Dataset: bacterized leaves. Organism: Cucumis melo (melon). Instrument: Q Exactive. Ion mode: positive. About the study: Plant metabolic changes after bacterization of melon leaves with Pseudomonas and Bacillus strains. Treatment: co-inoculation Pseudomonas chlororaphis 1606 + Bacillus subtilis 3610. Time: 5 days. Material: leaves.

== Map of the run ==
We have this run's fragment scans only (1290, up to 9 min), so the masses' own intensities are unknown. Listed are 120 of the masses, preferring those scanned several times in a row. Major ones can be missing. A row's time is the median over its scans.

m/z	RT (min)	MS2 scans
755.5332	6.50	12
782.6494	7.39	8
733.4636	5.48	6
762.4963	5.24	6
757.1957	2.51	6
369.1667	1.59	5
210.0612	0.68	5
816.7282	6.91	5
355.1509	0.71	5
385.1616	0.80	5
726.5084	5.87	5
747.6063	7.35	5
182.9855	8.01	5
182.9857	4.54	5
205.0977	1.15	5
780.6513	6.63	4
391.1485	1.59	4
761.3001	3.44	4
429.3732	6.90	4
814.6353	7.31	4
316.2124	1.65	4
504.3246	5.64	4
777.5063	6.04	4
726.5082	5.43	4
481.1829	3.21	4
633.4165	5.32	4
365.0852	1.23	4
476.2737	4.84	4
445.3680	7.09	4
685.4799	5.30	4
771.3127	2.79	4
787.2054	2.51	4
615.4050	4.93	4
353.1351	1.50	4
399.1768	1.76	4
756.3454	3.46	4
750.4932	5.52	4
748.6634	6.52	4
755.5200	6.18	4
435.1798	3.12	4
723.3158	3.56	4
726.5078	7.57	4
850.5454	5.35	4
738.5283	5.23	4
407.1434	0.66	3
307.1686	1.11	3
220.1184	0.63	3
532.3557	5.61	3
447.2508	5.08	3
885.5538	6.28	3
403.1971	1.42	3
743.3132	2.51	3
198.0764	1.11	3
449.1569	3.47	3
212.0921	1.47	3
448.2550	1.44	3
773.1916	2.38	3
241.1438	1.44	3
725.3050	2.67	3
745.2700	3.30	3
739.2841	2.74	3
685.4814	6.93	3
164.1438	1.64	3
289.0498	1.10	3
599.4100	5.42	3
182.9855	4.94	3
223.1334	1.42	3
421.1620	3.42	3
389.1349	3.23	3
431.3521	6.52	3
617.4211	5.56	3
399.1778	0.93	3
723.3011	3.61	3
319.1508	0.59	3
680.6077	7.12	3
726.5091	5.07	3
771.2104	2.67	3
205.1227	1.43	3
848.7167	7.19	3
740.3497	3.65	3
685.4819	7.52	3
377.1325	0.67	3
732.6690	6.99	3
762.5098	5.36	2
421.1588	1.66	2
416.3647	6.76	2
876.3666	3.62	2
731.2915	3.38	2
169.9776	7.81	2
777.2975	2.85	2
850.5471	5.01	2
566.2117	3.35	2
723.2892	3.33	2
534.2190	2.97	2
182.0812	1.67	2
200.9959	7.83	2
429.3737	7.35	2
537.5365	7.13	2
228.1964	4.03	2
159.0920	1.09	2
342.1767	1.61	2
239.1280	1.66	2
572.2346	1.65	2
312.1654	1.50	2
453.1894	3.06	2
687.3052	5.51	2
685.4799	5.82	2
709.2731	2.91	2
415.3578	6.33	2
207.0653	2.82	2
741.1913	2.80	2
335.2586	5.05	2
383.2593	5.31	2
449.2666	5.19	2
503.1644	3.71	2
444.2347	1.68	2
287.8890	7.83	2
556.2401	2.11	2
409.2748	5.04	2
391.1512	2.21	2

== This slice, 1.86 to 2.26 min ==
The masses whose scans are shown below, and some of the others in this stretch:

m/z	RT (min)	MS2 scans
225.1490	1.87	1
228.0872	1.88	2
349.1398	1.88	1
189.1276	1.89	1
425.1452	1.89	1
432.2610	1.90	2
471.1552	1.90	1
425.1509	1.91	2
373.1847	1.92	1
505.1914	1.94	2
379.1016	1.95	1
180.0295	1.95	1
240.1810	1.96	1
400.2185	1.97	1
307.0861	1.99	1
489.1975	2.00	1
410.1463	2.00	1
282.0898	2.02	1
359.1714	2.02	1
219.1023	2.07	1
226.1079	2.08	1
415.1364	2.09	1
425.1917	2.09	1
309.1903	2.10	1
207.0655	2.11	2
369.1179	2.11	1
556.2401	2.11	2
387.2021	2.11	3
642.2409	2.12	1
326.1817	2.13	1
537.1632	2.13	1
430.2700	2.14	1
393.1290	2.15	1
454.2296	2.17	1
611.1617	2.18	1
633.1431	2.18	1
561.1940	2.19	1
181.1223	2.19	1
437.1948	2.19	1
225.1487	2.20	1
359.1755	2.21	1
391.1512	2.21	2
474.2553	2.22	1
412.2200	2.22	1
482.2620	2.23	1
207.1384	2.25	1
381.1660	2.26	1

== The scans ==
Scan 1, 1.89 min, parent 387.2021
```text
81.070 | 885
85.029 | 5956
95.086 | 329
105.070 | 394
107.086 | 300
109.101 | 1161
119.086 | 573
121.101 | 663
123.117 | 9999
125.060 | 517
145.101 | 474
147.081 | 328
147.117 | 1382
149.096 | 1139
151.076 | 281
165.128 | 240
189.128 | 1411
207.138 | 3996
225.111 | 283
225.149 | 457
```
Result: C19H31O8+; most likely C19H30O8 as [M+H]+. No structure assigned. (p = 0.90).
Possible structures for C19H30O8 [M+H]+ (probability):
- CC(=O)C=C(O)C1=C(C)CC(OC2OC(CO)C(O)C(O)C2O)CC1(C)C (32%)
- CC(=O)C=CC12OC1(C)CC(OC1OC(CO)C(O)C(O)C1O)CC2(C)C (11%)
- Citroside A, CC(=O)C=C=C1C(C)(C)CC(O)CC1(C)OC1OC(CO)C(O)C(O)C1O (4%)
- none of these (53%)
Annotated peaks:
- 225.149 C13H21O3+
- 207.138 C13H19O2+
- 189.128 C13H17O+
- 149.096 C10H13O+
- 147.117 C11H15+
- 145.101 C11H13+
- 125.060 C7H9O2+
- 123.117 C9H15+
- 121.101 C9H13+
- 119.086 C9H11+
- 109.101 C8H13+
- 85.029 C4H5O2+
- 81.070 C6H9+

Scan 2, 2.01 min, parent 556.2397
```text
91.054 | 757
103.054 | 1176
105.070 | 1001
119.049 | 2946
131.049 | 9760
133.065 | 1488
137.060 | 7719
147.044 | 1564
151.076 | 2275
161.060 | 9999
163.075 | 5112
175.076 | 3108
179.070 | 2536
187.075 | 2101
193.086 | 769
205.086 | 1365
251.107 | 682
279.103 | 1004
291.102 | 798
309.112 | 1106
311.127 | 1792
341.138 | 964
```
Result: Tentatively COc1cc(C(OC2OC(CO)C(O)C(O)C2O)C(CO)Oc2ccc(C=CCO)cc2OC)ccc1O or a related isomer (C26H34O12, [M+NH4]+). (p = 0.53).
Annotated peaks:
- 291.102 C19H15O3+
- 279.103 C18H15O3+
- 251.107 C17H15O2+
- 205.086 C12H13O3+
- 193.086 C11H13O3+
- 187.075 C12H11O2+
- 179.070 C10H11O3+
- 175.076 C11H11O2+
- 163.075 C10H11O2+
- 161.060 C10H9O2+
- 151.076 C9H11O2+
- 147.044 C9H7O2+
- 137.060 C8H9O2+
- 133.065 C9H9O+
- 131.049 C9H7O+
- 119.049 C8H7O+
- 105.070 C8H9+
- 103.054 C8H7+
- 91.054 C7H7+

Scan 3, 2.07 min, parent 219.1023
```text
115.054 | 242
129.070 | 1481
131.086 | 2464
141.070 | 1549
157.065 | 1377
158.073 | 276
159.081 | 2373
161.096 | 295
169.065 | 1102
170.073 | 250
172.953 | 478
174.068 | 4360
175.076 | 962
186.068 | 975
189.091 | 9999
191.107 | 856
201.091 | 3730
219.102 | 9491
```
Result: The ion is C13H15O3+. (p = 1.00).
Annotated peaks:
- 219.102 C13H15O3+ (precursor)
- 201.091 C13H13O2+ (H2O lost)
- 191.107 C12H15O2+ (CO lost)
- 189.091 C12H13O2+ (CH2O lost)
- 175.076 C11H11O2+ (C2H4O lost)
- 174.068 C11H10O2+•
- 169.065 C12H9O+
- 159.081 C11H11O+ (C2H4O2 lost)
- 157.065 C11H9O+ (C2H6O2 lost)
- 141.070 C11H9+ (C2H6O3 lost)
- 131.086 C10H11+ (C3H4O3 lost)
- 129.070 C10H9+ (C3H6O3 lost)

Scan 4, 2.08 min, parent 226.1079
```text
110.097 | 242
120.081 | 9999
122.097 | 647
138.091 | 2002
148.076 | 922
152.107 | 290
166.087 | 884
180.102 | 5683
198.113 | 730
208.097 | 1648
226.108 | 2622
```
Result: C11H16NO4+; most likely C11H15NO4 as [M+H]+. No structure assigned. (p = 0.96).
Annotated peaks:
- 226.108 C11H16NO4+ (precursor)
- 208.097 C11H14NO3+ (H2O lost)
- 198.113 C10H16NO3+ (CO lost)
- 180.102 C10H14NO2+ (CH2O2 lost)
- 166.087 C9H12NO2+ (C2H4O2 lost)
- 148.076 C9H10NO+ (C2H6O3 lost)
- 138.091 C8H12NO+ (C3H4O3 lost)
- 122.097 C8H12N+
- 120.081 C8H10N+

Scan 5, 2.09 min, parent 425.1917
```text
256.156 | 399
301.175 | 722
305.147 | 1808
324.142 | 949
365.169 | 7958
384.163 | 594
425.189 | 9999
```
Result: C18H30N2NaO8+; most likely C18H30N2O8 as [M+Na]+. No structure assigned. (p = 0.89). Class: Carboxylic acids and derivatives.
Annotated peaks:
- 425.189 C18H30N2NaO8+ (precursor)
- 384.163 C16H27NNaO8+ (C2H3N lost)
- 365.169 C16H26N2NaO6+ (C2H4O2 lost)
- 324.142 C14H23NNaO6+
- 305.147 C14H22N2NaO4+

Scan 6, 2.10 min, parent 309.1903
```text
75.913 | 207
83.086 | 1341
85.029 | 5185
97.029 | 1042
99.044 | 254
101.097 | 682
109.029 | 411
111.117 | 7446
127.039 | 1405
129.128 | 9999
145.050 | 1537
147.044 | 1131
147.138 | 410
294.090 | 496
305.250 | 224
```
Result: C14H29O7+; most likely C14H28O7 as [M+H]+. No structure assigned. (p = 0.95). Class: Fatty Acyls.
Annotated peaks:
- 147.138 C8H19O2+
- 147.044 C9H7O2+
- 145.050 C6H9O4+
- 129.128 C8H17O+
- 127.039 C6H7O3+
- 111.117 C8H15+
- 109.029 C6H5O2+
- 101.097 C6H13O+
- 97.029 C5H5O2+
- 85.029 C4H5O2+
- 83.086 C6H11+

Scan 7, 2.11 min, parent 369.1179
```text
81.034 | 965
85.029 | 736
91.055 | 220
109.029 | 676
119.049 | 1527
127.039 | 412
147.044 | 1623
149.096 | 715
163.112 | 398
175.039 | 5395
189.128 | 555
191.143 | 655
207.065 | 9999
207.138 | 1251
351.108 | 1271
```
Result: The ion is C17H21O9+. (p = 1.00). Class: Cinnamic acids and derivatives.
Annotated peaks:
- 351.108 C17H19O8+ (H2O lost)
- 207.138 C13H19O2+
- 207.065 C11H11O4+
- 191.143 C13H19O+
- 189.128 C13H17O+
- 175.039 C10H7O3+
- 149.096 C10H13O+
- 147.044 C9H7O2+
- 127.039 C6H7O3+
- 119.049 C8H7O+
- 109.029 C6H5O2+
- 85.029 C4H5O2+
- 81.034 C5H5O+

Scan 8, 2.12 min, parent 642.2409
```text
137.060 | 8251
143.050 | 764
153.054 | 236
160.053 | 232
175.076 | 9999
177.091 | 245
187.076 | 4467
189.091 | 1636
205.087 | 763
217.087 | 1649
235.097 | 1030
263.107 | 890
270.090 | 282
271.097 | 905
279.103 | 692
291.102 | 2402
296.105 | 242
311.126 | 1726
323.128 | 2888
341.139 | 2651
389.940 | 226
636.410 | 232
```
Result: C29H40NO15+; most likely C29H36O15 as [M+NH4]+. No structure assigned. (p = 0.99).
Annotated peaks:
- 341.139 C20H21O5+
- 323.128 C20H19O4+
- 291.102 C19H15O3+
- 279.103 C18H15O3+
- 271.097 C16H15O4+
- 263.107 C18H15O2+
- 235.097 C13H15O4+
- 217.087 C13H13O3+
- 205.087 C12H13O3+
- 189.091 C12H13O2+
- 187.076 C12H11O2+
- 175.076 C11H11O2+
- 143.050 C10H7O+
- 137.060 C8H9O2+

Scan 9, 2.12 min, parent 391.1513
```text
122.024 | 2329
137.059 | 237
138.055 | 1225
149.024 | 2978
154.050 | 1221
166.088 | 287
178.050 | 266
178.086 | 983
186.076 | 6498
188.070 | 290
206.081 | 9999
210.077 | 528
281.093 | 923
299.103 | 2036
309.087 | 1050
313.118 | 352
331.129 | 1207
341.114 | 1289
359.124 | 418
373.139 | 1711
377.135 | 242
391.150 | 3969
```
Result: Ion formula probably C19H23N2O7+. (p = 0.51).
Annotated peaks:
- 391.150 C19H23N2O7+ (precursor)
- 373.139 C19H21N2O6+ (H2O lost)
- 359.124 C18H19N2O6+ (CH4O lost)
- 341.114 C18H17N2O5+
- 331.129 C17H19N2O5+ (C2H4O2 lost)
- 309.087 C17H13N2O4+
- 299.103 C16H15N2O4+ (C3H8O3 lost)
- 281.093 C16H13N2O3+
- 210.077 C10H12NO4+
- 206.081 C11H12NO3+
- 186.076 C8H12NO4+
- 178.086 C10H12NO2+
- 154.050 C7H8NO3+
- 149.024 C8H5O3+
- 138.055 C7H8NO2+
- 122.024 C6H4NO2+

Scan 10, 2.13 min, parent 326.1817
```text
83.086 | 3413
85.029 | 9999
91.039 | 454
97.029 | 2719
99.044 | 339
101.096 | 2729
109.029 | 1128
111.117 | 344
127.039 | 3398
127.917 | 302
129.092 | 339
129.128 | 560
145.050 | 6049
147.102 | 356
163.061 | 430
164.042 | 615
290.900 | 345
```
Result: C13H28NO8+; most likely C13H24O8 as [M+NH4]+. No structure assigned. (p = 0.98). Class: Fatty Acyls.
Annotated peaks:
- 163.061 C6H11O5+
- 145.050 C6H9O4+
- 129.128 C8H17O+
- 127.039 C6H7O3+
- 109.029 C6H5O2+
- 101.096 C6H13O+
- 97.029 C5H5O2+
- 91.039 C3H7O3+
- 85.029 C4H5O2+
- 83.086 C6H11+

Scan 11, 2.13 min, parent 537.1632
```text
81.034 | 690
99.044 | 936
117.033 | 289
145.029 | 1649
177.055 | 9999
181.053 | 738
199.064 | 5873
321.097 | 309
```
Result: Low-mass fragments fit 99.044 C5H7O2+, 81.034 C5H5O+.

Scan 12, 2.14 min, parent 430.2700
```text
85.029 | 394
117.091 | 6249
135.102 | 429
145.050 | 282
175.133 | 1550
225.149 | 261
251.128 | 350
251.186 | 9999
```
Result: Tentative formulas, best first: C20H42NNaO5P+ 0.18. Low-mass fragments fit 117.091 C6H13O2+.

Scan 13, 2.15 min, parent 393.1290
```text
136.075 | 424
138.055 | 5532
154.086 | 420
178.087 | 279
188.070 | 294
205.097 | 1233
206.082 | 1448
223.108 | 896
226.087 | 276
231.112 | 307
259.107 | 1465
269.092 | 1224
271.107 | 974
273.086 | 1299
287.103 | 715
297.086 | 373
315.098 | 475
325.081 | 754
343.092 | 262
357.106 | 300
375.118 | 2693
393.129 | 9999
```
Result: Mass differences fit H2O to 375.118. Low-mass fragments fit 154.086 C8H12NO2+, 138.055 C7H8NO2+.

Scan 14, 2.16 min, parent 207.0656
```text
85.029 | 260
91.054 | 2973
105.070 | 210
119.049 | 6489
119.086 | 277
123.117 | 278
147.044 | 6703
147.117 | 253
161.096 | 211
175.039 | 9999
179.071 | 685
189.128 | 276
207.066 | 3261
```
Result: The ion is C11H11O4+. (p = 1.00). Class: Cinnamic acids and derivatives.
Annotated peaks:
- 207.066 C11H11O4+ (precursor)
- 179.071 C10H11O3+ (CO lost)
- 175.039 C10H7O3+ (CH4O lost)
- 147.044 C9H7O2+ (C2H4O2 lost)
- 119.049 C8H7O+ (C3H4O3 lost)
- 91.054 C7H7+

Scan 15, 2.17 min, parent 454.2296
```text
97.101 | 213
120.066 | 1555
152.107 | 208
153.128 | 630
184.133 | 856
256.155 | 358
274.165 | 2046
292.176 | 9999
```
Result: The ion is C19H36NO11+. (p = 0.93). Class: Fatty Acyls.
Annotated peaks:
- 292.176 C13H26NO6+
- 274.165 C13H24NO5+
- 184.133 C10H18NO2+
- 153.128 C10H17O+
- 120.066 C4H10NO3+

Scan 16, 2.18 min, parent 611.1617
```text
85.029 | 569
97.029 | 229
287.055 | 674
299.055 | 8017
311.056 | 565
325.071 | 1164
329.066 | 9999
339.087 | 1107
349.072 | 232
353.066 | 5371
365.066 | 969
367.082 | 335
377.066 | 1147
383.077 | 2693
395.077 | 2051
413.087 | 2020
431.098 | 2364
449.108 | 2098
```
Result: The ion is C27H31O16+. (p = 1.00).
Annotated peaks:
- 449.108 C21H21O11+
- 431.098 C21H19O10+
- 413.087 C21H17O9+
- 383.077 C20H15O8+
- 353.066 C19H13O7+
- 339.087 C19H15O6+
- 329.066 C17H13O7+
- 325.071 C18H13O6+
- 311.056 C17H11O6+
- 299.055 C16H11O6+
- 287.055 C15H11O6+
- 85.029 C4H5O2+

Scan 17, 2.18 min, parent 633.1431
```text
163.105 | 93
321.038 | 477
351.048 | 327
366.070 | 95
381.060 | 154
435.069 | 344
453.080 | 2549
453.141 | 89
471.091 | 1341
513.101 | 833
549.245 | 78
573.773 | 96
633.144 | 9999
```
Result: Tentatively Lutonarin, O=c1cc(-c2ccc(O)c(O)c2)oc2cc(OC3OC(CO)C(O)C(O)C3O)c(C3OC(CO)C(O)C(O)C3O)c(O)c12 or a related isomer (C27H30O16, [M+Na]+). (p = 0.53). Class: Flavonoids.
Possible structures for C27H30O16 [M+Na]+ (probability):
- Lutonarin, O=c1cc(-c2ccc(O)c(O)c2)oc2cc(OC3OC(CO)C(O)C(O)C3O)c(C3OC(CO)C(O)C(O)C3O)c(O)c12 (20%)
- Meloside L, O=c1cc(-c2ccc(O)c(O)c2)oc2cc(O)c(C3OC(CO)C(O)C(O)C3OC3OC(CO)C(O)C(O)C3O)c(O)c12 (6%)
- 2''-O-Galactopyranosylorientin, O=c1cc(-c2ccc(O)c(O)c2)oc2c(C3OC(CO)C(O)C(O)C3OC3OC(CO)C(O)C(O)C3O)c(O)cc(O)c12 (4%)
- none of these (70%)
Annotated peaks:
- 633.144 C27H30NaO16+ (precursor)
- 513.101 C23H22NaO12+
- 471.091 C21H20NaO11+
- 453.080 C21H18NaO10+
- 435.069 C21H16NaO9+
- 351.048 C17H12NaO7+
- 321.038 C16H10NaO6+

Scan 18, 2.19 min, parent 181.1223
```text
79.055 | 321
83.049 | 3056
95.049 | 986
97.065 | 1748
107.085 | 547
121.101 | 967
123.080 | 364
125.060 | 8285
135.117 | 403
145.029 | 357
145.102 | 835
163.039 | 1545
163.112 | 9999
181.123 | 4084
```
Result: C11H17O2+; most likely C11H16O2 as [M+H]+. No structure assigned. (p = 0.95).
Possible structures for C11H16O2 [M+H]+ (probability):
- 3-methyl-1-(7-oxabicyclo[2.2.1]heptan-2-yl)but-2-en-1-one, CC(C)=CC(=O)C1CC2CCC1O2 (6%)
- 2,2-dimethyl-5,6,7,8-tetrahydro-3H-chromen-4-one, CC1(C)CC(=O)C2=C(CCCC2)O1 (6%)
- CC(C)=CC(=O)CC1CCCC1=O (in silico) (3%)
- none of these (85%)
Annotated peaks:
- 181.123 C11H17O2+ (precursor)
- 163.112 C11H15O+ (H2O lost)
- 145.102 C11H13+ (2 H2O lost)
- 135.117 C10H15+ (CH2O2 lost)
- 125.060 C7H9O2+ (C4H8 lost)
- 121.101 C9H13+ (C2H4O2 lost)
- 107.085 C8H11+ (C3H6O2 lost)
- 97.065 C6H9O+ (C5H8O lost)
- 95.049 C6H7O+ (C5H10O lost)
- 83.049 C5H7O+ (C6H10O lost)

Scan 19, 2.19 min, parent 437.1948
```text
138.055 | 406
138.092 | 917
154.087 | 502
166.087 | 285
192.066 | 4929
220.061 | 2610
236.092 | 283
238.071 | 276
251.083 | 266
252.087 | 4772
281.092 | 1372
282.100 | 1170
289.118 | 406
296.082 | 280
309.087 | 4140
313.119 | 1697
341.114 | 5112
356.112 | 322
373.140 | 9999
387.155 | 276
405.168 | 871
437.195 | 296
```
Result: Low-mass fragments fit 154.087 C8H12NO2+, 138.092 C8H12NO+.

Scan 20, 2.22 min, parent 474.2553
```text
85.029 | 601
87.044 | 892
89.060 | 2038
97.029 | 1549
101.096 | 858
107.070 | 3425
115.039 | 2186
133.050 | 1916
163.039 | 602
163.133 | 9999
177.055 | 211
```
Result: C19H40NO12+; most likely C19H36O12 as [M+NH4]+. No structure assigned. (p = 0.99).
Annotated peaks:
- 163.133 C8H19O3+
- 163.039 C9H7O3+
- 133.050 C5H9O4+
- 115.039 C5H7O3+
- 107.070 C4H11O3+
- 101.096 C6H13O+
- 97.029 C5H5O2+
- 89.060 C4H9O2+
- 87.044 C4H7O2+
- 85.029 C4H5O2+

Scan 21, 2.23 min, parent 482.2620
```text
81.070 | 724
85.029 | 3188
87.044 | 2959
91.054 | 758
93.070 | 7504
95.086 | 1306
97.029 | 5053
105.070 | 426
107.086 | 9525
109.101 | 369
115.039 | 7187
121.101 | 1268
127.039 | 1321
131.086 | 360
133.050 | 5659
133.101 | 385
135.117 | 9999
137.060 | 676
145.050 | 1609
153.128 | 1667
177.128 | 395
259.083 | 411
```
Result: C21H40NO11+; most likely C21H36O11 as [M+NH4]+. No structure assigned. (p = 0.98). Class: Prenol lipids.
Annotated peaks:
- 153.128 C10H17O+
- 145.050 C6H9O4+
- 137.060 C8H9O2+
- 135.117 C10H15+
- 133.050 C5H9O4+
- 127.039 C6H7O3+
- 121.101 C9H13+
- 115.039 C5H7O3+
- 107.086 C8H11+
- 105.070 C8H9+
- 97.029 C5H5O2+
- 95.086 C7H11+
- 93.070 C7H9+
- 91.054 C7H7+
- 87.044 C4H7O2+
- 85.029 C4H5O2+
- 81.070 C6H9+

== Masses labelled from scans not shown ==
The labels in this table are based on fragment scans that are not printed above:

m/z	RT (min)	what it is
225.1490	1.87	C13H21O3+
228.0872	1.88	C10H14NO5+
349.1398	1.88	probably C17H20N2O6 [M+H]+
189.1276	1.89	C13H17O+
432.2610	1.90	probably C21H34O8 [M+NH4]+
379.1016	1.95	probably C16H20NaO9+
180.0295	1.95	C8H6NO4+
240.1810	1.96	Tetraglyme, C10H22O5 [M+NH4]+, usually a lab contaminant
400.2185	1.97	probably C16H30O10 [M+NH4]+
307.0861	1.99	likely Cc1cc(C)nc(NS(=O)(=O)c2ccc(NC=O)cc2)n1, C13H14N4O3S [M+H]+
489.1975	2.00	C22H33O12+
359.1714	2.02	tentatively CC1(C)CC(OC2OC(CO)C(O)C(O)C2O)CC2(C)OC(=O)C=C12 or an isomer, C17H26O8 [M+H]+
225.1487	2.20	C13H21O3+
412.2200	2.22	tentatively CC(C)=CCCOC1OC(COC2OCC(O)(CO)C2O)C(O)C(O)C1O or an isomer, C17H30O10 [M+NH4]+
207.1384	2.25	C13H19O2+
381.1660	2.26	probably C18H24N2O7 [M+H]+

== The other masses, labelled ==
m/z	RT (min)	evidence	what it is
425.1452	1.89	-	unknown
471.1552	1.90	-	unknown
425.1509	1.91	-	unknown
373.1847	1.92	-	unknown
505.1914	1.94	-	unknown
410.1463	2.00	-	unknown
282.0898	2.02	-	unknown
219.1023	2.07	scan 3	C13H15O3+
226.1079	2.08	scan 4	probably C11H15NO4 [M+H]+
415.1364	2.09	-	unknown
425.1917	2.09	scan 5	probably C18H30N2O8 [M+Na]+
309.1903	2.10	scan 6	probably C14H28O7 [M+H]+
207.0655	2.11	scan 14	C11H11O4+
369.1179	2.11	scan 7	C17H21O9+
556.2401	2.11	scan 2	tentatively COc1cc(C(OC2OC(CO)C(O)C(O)C2O)C(CO)Oc2ccc(C=CCO)cc2OC)ccc1O or an isomer, C26H34O12 [M+NH4]+
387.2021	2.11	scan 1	probably C19H30O8 [M+H]+
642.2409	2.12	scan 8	probably C29H36O15 [M+NH4]+
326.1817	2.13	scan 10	probably C13H24O8 [M+NH4]+
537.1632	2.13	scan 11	unknown
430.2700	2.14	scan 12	unknown
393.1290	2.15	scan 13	unknown
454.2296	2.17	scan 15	C19H36NO11+
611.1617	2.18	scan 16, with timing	probably [M+H]+ of the molecule that gives 633.1431 (tentatively Lutonarin or an isomer)
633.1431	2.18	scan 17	tentatively Lutonarin or an isomer, C27H30O16 [M+Na]+
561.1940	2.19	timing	probably [M+Na]+ of the molecule that gives 556.2401 (C26H34O12)
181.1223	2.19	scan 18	probably C11H16O2 [M+H]+
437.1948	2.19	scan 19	unknown
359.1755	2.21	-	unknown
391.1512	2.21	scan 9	tentatively C19H23N2O7+
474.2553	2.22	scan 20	probably C19H36O12 [M+NH4]+
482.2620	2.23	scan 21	probably C21H36O11 [M+NH4]+

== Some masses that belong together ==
- At 2.11 min, 2 masses probably come from one molecule, tentatively COc1cc(C(OC2OC(CO)C(O)C(O)C2O)C(CO)Oc2ccc(C=CCO)cc2OC)ccc1O or an isomer (C26H34O12): 556.2401 [M+NH4]+ and 561.1940 [M+Na]+.
- At 2.18 min, 2 masses probably come from one molecule, tentatively Lutonarin or an isomer (C27H30O16): 633.1431 [M+Na]+ and 611.1617 [M+H]+.